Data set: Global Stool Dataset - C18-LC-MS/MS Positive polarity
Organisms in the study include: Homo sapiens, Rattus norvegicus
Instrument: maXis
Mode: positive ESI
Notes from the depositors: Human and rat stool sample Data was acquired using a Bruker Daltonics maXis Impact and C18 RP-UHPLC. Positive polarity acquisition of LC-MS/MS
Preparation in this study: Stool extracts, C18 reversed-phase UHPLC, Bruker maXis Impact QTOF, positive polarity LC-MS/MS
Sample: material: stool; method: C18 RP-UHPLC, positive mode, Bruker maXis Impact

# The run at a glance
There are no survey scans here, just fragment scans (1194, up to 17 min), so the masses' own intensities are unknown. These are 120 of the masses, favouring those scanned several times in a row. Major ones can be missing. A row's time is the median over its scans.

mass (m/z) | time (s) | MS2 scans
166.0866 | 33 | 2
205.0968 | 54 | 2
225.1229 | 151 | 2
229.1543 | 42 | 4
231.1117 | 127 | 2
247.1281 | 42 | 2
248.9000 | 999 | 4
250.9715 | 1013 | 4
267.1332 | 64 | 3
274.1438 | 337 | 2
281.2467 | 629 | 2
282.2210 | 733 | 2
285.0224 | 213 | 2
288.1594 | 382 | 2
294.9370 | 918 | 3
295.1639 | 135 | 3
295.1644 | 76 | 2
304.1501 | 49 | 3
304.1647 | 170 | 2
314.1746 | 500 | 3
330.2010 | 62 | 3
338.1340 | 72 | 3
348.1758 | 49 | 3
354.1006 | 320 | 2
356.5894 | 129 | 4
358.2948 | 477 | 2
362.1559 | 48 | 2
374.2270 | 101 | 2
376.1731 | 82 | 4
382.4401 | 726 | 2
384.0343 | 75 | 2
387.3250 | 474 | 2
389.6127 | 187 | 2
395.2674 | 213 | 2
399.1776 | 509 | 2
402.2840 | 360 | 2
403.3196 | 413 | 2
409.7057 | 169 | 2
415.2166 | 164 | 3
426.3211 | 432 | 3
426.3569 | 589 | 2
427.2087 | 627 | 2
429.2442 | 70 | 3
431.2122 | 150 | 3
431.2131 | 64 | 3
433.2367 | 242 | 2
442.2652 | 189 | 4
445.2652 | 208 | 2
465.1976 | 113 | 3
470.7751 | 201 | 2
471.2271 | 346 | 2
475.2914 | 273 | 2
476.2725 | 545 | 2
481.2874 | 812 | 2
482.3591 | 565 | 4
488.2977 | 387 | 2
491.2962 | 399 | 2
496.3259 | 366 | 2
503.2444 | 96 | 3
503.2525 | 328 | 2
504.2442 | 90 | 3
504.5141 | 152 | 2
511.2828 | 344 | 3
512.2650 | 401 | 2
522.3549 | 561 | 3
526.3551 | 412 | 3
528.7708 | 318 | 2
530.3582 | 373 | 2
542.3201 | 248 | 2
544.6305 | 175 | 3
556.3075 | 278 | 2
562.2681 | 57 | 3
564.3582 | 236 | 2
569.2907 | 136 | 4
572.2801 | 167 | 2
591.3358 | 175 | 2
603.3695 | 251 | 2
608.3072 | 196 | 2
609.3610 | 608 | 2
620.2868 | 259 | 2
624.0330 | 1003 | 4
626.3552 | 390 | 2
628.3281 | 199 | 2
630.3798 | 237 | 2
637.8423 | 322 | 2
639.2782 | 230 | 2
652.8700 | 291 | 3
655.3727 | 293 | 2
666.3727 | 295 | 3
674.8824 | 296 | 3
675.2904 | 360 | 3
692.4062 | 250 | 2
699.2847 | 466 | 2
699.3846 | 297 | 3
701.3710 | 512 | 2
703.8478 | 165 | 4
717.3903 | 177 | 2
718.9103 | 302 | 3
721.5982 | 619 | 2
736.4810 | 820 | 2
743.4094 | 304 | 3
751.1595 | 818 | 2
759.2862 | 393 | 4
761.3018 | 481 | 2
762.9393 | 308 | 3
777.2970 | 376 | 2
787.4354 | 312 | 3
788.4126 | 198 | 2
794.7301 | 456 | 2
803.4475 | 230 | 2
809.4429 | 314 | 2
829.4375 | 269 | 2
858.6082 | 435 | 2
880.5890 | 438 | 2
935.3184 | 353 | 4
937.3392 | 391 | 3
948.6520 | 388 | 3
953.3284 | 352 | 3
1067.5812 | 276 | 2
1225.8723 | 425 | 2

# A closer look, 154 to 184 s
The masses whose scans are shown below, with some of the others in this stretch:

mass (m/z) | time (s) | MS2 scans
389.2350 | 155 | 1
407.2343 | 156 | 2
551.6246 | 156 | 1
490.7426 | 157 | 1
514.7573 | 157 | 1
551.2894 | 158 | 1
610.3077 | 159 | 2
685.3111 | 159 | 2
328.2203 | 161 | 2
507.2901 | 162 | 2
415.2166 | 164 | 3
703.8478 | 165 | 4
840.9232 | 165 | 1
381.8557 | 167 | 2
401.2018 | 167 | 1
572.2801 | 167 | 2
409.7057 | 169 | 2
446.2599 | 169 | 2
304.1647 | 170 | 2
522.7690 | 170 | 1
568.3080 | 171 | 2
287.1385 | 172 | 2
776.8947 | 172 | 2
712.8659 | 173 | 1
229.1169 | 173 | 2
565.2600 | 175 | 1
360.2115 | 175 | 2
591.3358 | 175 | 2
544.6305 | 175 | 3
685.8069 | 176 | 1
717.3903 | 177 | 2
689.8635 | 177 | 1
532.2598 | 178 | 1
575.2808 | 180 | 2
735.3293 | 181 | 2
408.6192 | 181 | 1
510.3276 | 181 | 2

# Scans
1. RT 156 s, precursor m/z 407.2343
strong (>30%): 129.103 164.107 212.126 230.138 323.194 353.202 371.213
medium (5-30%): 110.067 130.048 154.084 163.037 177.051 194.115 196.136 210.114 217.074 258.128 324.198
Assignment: Mass differences fit 2 H2O to 371.213, 3 H2O to 353.202. By mass alone: 129.103 C6H13N2O+.

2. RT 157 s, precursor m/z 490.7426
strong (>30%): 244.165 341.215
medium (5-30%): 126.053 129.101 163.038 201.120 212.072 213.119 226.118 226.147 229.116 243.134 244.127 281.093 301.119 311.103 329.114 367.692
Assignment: Not annotated.

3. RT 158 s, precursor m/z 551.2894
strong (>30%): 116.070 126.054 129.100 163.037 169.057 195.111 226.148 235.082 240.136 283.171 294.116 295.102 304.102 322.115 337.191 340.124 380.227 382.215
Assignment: By mass alone: 116.070 C5H10NO2+.

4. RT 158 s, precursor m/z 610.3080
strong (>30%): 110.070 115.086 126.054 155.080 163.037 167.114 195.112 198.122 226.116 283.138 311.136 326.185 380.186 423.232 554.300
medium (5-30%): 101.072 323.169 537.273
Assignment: By mass alone: 115.086 C5H11N2O+, 101.072 C4H9N2O+.

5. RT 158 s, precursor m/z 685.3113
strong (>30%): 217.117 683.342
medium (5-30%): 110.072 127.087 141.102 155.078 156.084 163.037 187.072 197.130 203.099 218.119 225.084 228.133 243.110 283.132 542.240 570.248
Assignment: By mass alone: 127.087 C6H11N2O+.

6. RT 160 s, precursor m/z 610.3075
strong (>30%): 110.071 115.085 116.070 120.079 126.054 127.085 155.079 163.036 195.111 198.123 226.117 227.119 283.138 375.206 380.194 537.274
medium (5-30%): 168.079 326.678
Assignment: By mass alone: 116.070 C5H10NO2+.

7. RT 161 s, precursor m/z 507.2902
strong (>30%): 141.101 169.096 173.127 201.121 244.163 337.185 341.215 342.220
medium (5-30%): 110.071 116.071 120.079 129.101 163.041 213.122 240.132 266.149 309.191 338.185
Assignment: By mass alone: 116.071 C5H10NO2+.

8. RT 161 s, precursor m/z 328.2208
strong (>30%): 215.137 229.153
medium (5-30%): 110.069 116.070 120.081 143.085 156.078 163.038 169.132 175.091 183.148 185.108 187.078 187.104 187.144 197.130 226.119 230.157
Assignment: Ion formula probably C16H30N3O4+. A better scan would help confirm this.
Possible structures for C16H29N3O4 [M+H]+ (probability): Val-Leu-Pro, CC(C)CC(NC(=O)C(N)C(C)C)C(=O)N1CCCC1C(=O)O (0.06); Val-Ile-Pro, CCC(C)C(NC(=O)C(N)C(C)C)C(=O)N1CCCC1C(=O)O (0.06); Ile-Val-Pro, CCC(C)C(N)C(=O)NC(C(=O)N1CCCC1C(=O)O)C(C)C (0.03); none of these (0.85)
Peak assignments: 229.153 C11H21N2O3+; 215.137 C10H19N2O3+; 187.144 C9H19N2O2+; 183.148 C10H19N2O+; 169.132 C9H17N2O+; 163.038 C9H7O3+; 143.085 C11H11+; 120.081 C8H10N+; 116.070 C5H10NO2+

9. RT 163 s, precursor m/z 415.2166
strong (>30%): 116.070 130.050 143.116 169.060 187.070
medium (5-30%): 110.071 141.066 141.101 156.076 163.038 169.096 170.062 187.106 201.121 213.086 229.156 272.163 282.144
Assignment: By mass alone: 130.050 C5H8NO3+, 116.070 C5H10NO2+.

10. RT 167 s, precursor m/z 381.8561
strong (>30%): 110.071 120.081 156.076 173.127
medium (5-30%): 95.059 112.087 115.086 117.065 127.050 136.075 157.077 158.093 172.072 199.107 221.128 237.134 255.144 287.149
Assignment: By mass alone: 120.081 C8H10N+, 117.065 C4H9N2O2+, 115.086 C5H11N2O+. Often a marker: 120.081 (phenylalanine immonium); isomers are possible.

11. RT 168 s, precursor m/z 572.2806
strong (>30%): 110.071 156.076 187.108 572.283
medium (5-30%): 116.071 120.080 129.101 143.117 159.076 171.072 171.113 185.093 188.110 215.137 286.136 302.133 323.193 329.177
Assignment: By mass alone: 116.071 C5H10NO2+.

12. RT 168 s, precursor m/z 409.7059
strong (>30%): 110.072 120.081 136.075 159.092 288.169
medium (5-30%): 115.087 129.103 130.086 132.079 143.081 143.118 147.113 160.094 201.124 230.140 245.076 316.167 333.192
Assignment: By mass alone: 129.103 C6H13N2O+, 120.081 C8H10N+, 115.087 C5H11N2O+. Often a marker: 120.081 (phenylalanine immonium); isomers are possible.

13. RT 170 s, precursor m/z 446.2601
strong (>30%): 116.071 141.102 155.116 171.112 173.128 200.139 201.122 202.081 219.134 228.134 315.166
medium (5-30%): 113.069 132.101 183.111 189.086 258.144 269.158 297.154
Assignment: By mass alone: 116.071 C5H10NO2+.

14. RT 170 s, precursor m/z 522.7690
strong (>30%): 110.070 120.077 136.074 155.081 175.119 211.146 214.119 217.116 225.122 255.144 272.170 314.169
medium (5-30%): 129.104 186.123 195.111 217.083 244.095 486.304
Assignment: Unassigned.

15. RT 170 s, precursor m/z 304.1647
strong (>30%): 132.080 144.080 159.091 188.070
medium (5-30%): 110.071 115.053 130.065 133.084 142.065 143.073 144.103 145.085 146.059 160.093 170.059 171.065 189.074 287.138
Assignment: Tentatively Val-trp, CC(C)C(N)C(=O)NC(Cc1c[nH]c2ccccc12)C(=O)O or a related isomer (C16H21N3O3, [M+H]+). Class: Carboxylic acids and derivatives.
Peak assignments: 287.138 C16H19N2O3+; 188.070 C11H10NO2+; 170.059 C11H8NO+; 159.091 C10H11N2+; 146.059 C9H8NO+; 144.080 C10H10N+; 142.065 C10H8N+; 132.080 C9H10N+; 130.065 C9H8N+; 115.053 C9H7+; 110.071 C5H8N3+

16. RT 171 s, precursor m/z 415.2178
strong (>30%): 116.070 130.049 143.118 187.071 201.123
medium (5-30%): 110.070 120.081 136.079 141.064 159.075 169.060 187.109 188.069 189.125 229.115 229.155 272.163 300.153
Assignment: By mass alone: 143.118 C7H15N2O+, 130.049 C5H8NO3+, 120.081 C8H10N+, 116.070 C5H10NO2+. Often a marker: 120.081 (phenylalanine immonium); isomers are possible.

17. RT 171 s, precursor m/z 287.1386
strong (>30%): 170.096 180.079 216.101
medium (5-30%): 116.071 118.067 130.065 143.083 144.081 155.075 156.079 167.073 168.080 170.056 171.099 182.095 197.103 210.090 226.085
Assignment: Comes out with scan 15, and the two masses fit one molecule, C16H21N3O3, as [M+H]+ there and [M+H-NH3]+ here. The ion is then C16H19N2O3+.
Peak assignments: 226.085 C14H12NO2+; 216.101 C13H14NO2+; 210.090 C14H12NO+; 197.103 C10H15NO3+•; 182.095 C13H12N+; 180.079 C13H10N+; 170.096 C12H12N+; 168.080 C12H10N+; 156.079 C11H10N+; 144.081 C10H10N+; 130.065 C9H8N+; 116.071 C5H10NO2+

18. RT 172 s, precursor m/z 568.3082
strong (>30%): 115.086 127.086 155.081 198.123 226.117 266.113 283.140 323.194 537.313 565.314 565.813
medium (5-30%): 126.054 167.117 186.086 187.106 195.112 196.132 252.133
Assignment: By mass alone: 115.086 C5H11N2O+. Formula candidates: C24H46N3O12+, score 0.17.

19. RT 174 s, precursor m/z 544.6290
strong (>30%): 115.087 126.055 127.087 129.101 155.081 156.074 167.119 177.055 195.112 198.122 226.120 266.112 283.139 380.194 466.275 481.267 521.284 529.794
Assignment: By mass alone: 126.055 C6H8NO2+, 115.087 C5H11N2O+.

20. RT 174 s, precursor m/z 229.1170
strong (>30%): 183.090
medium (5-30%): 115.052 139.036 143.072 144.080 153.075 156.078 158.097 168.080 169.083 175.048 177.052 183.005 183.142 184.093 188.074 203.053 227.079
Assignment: Unknown.

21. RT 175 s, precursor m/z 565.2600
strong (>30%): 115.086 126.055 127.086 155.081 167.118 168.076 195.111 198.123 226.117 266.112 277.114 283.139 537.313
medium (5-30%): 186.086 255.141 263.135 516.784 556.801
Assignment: By mass alone: 167.118 C9H15N2O+, 115.086 C5H11N2O+.

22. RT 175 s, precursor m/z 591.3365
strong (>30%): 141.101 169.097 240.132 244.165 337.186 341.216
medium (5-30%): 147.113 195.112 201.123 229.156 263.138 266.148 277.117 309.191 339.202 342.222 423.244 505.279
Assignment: Unassigned.

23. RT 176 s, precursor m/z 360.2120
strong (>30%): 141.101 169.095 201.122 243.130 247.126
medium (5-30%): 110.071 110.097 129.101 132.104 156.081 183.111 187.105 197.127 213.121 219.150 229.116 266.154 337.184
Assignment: Ion formula probably C16H30N3O6+.
Possible structures for C16H29N3O6 [M+H]+ (probability): Asp-Ile-Leu, CCC(C)C(NC(=O)C(N)CC(=O)O)C(=O)NC(CC(C)C)C(=O)O (0.07); Asp-Leu-Leu, CC(C)CC(NC(=O)C(CC(C)C)NC(=O)C(N)CC(=O)O)C(=O)O (0.06); Asp-Ile-Ile, CCC(C)C(NC(=O)C(NC(=O)C(N)CC(=O)O)C(C)CC)C(=O)O (0.06); Leu-Asp-Leu, CC(C)CC(N)C(=O)NC(CC(=O)O)C(=O)NC(CC(C)C)C(=O)O (0.04); Leu-Asp-Ile, CCC(C)C(NC(=O)C(CC(=O)O)NC(=O)C(N)CC(C)C)C(=O)O (0.04); none of these (0.73)
Peak assignments: 247.126 C10H19N2O5+; 229.116 C10H17N2O4+; 201.122 C9H17N2O3+; 197.127 C10H17N2O2+; 183.111 C9H15N2O2+; 169.095 C8H13N2O2+; 156.081 C11H10N+; 141.101 C7H13N2O+; 129.101 C6H13N2O+; 110.097 C7H12N+; 110.071 C5H8N3+

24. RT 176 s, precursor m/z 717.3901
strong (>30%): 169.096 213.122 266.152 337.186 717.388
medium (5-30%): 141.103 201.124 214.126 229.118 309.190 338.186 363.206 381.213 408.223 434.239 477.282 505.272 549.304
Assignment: By mass alone: 141.103 C7H13N2O+.

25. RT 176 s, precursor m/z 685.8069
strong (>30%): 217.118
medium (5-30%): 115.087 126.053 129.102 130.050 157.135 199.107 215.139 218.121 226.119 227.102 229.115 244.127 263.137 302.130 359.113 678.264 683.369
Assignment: By mass alone: 130.050 C5H8NO3+, 115.087 C5H11N2O+.

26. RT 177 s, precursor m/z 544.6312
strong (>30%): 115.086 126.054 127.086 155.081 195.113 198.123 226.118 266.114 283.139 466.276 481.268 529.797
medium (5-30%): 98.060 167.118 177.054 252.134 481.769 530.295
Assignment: By mass alone: 167.118 C9H15N2O+, 115.086 C5H11N2O+.

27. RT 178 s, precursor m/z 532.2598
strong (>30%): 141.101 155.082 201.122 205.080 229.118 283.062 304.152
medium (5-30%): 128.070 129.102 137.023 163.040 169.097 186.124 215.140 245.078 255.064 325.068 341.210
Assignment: Ion formula probably C22H38N5O10+. Class: Carboxylic acids and derivatives.
Possible structures for C22H37N5O10 [M+H]+ (probability): O=C(O)CN(CCN(CC(=O)O)CC(=O)N1CCOCC1)CCN(CC(=O)O)CC(=O)N1CCOCC1 (0.40); none of these (0.60)
Peak assignments: 341.210 C20H27N3O2+•; 255.064 C15H11O4+; 229.118 C10H17N2O4+; 215.140 C10H19N2O3+; 205.080 C7H13N2O5+; 201.122 C9H17N2O3+; 186.124 C8H16N3O2+; 169.097 C8H13N2O2+; 163.040 C9H7O3+; 155.082 C7H11N2O2+; 141.101 C7H13N2O+; 137.023 C7H5O3+; 129.102 C6H13N2O+; 128.070 C6H10NO2+

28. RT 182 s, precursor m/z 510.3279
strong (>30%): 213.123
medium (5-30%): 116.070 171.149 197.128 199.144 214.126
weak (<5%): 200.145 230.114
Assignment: [M+H]+ of C25H43N5O6; probably CC(C)C(N)C(=O)NC(C(=O)NC(C(=O)N1CCCC1C(=O)N1CCCC1C(=O)O)C(C)C)C(C)C or a near isomer.
Peak assignments: 213.123 C10H17N2O3+; 199.144 C10H19N2O2+; 197.128 C10H17N2O2+; 171.149 C9H19N2O+; 116.070 C5H10NO2+

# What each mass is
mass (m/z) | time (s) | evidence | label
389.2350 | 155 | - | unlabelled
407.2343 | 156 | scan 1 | unlabelled
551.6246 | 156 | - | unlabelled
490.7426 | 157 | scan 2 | unlabelled
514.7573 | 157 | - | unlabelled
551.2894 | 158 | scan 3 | unlabelled
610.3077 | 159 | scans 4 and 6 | unlabelled
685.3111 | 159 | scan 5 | unlabelled
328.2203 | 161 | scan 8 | tentatively C16H30N3O4+
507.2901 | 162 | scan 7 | unlabelled
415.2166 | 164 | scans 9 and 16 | unlabelled
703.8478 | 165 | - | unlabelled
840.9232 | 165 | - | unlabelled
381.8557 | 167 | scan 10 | unlabelled
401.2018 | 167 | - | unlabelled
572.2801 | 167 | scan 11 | unlabelled
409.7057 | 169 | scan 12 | unlabelled
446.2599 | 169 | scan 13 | unlabelled
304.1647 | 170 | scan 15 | tentatively Val-trp or an isomer, C16H21N3O3 [M+H]+
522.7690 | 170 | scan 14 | unlabelled
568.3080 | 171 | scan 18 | unlabelled
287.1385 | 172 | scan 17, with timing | probably [M+H-NH3]+ of the molecule that gives 304.1647 (tentatively Val-trp or an isomer)
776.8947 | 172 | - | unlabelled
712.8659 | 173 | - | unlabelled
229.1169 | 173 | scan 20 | unlabelled
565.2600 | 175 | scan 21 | unlabelled
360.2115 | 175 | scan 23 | tentatively C16H30N3O6+
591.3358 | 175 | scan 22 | unlabelled
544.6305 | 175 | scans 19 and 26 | unlabelled
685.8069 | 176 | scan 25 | unlabelled
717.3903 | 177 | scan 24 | unlabelled
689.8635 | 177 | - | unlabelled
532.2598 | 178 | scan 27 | tentatively C22H38N5O10+
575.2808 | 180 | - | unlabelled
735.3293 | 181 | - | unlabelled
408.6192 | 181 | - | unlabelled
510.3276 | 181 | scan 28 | likely CC(C)C(N)C(=O)NC(C(=O)NC(C(=O)N1CCCC1C(=O)N1CCCC1C(=O)O)C(C)C)C(C)C or an isomer, C25H43N5O6 [M+H]+

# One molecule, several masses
- At 170 s, 2 masses probably come from one molecule, tentatively Val-trp or an isomer (C16H21N3O3): 304.1647 [M+H]+ and 287.1385 [M+H-NH3]+.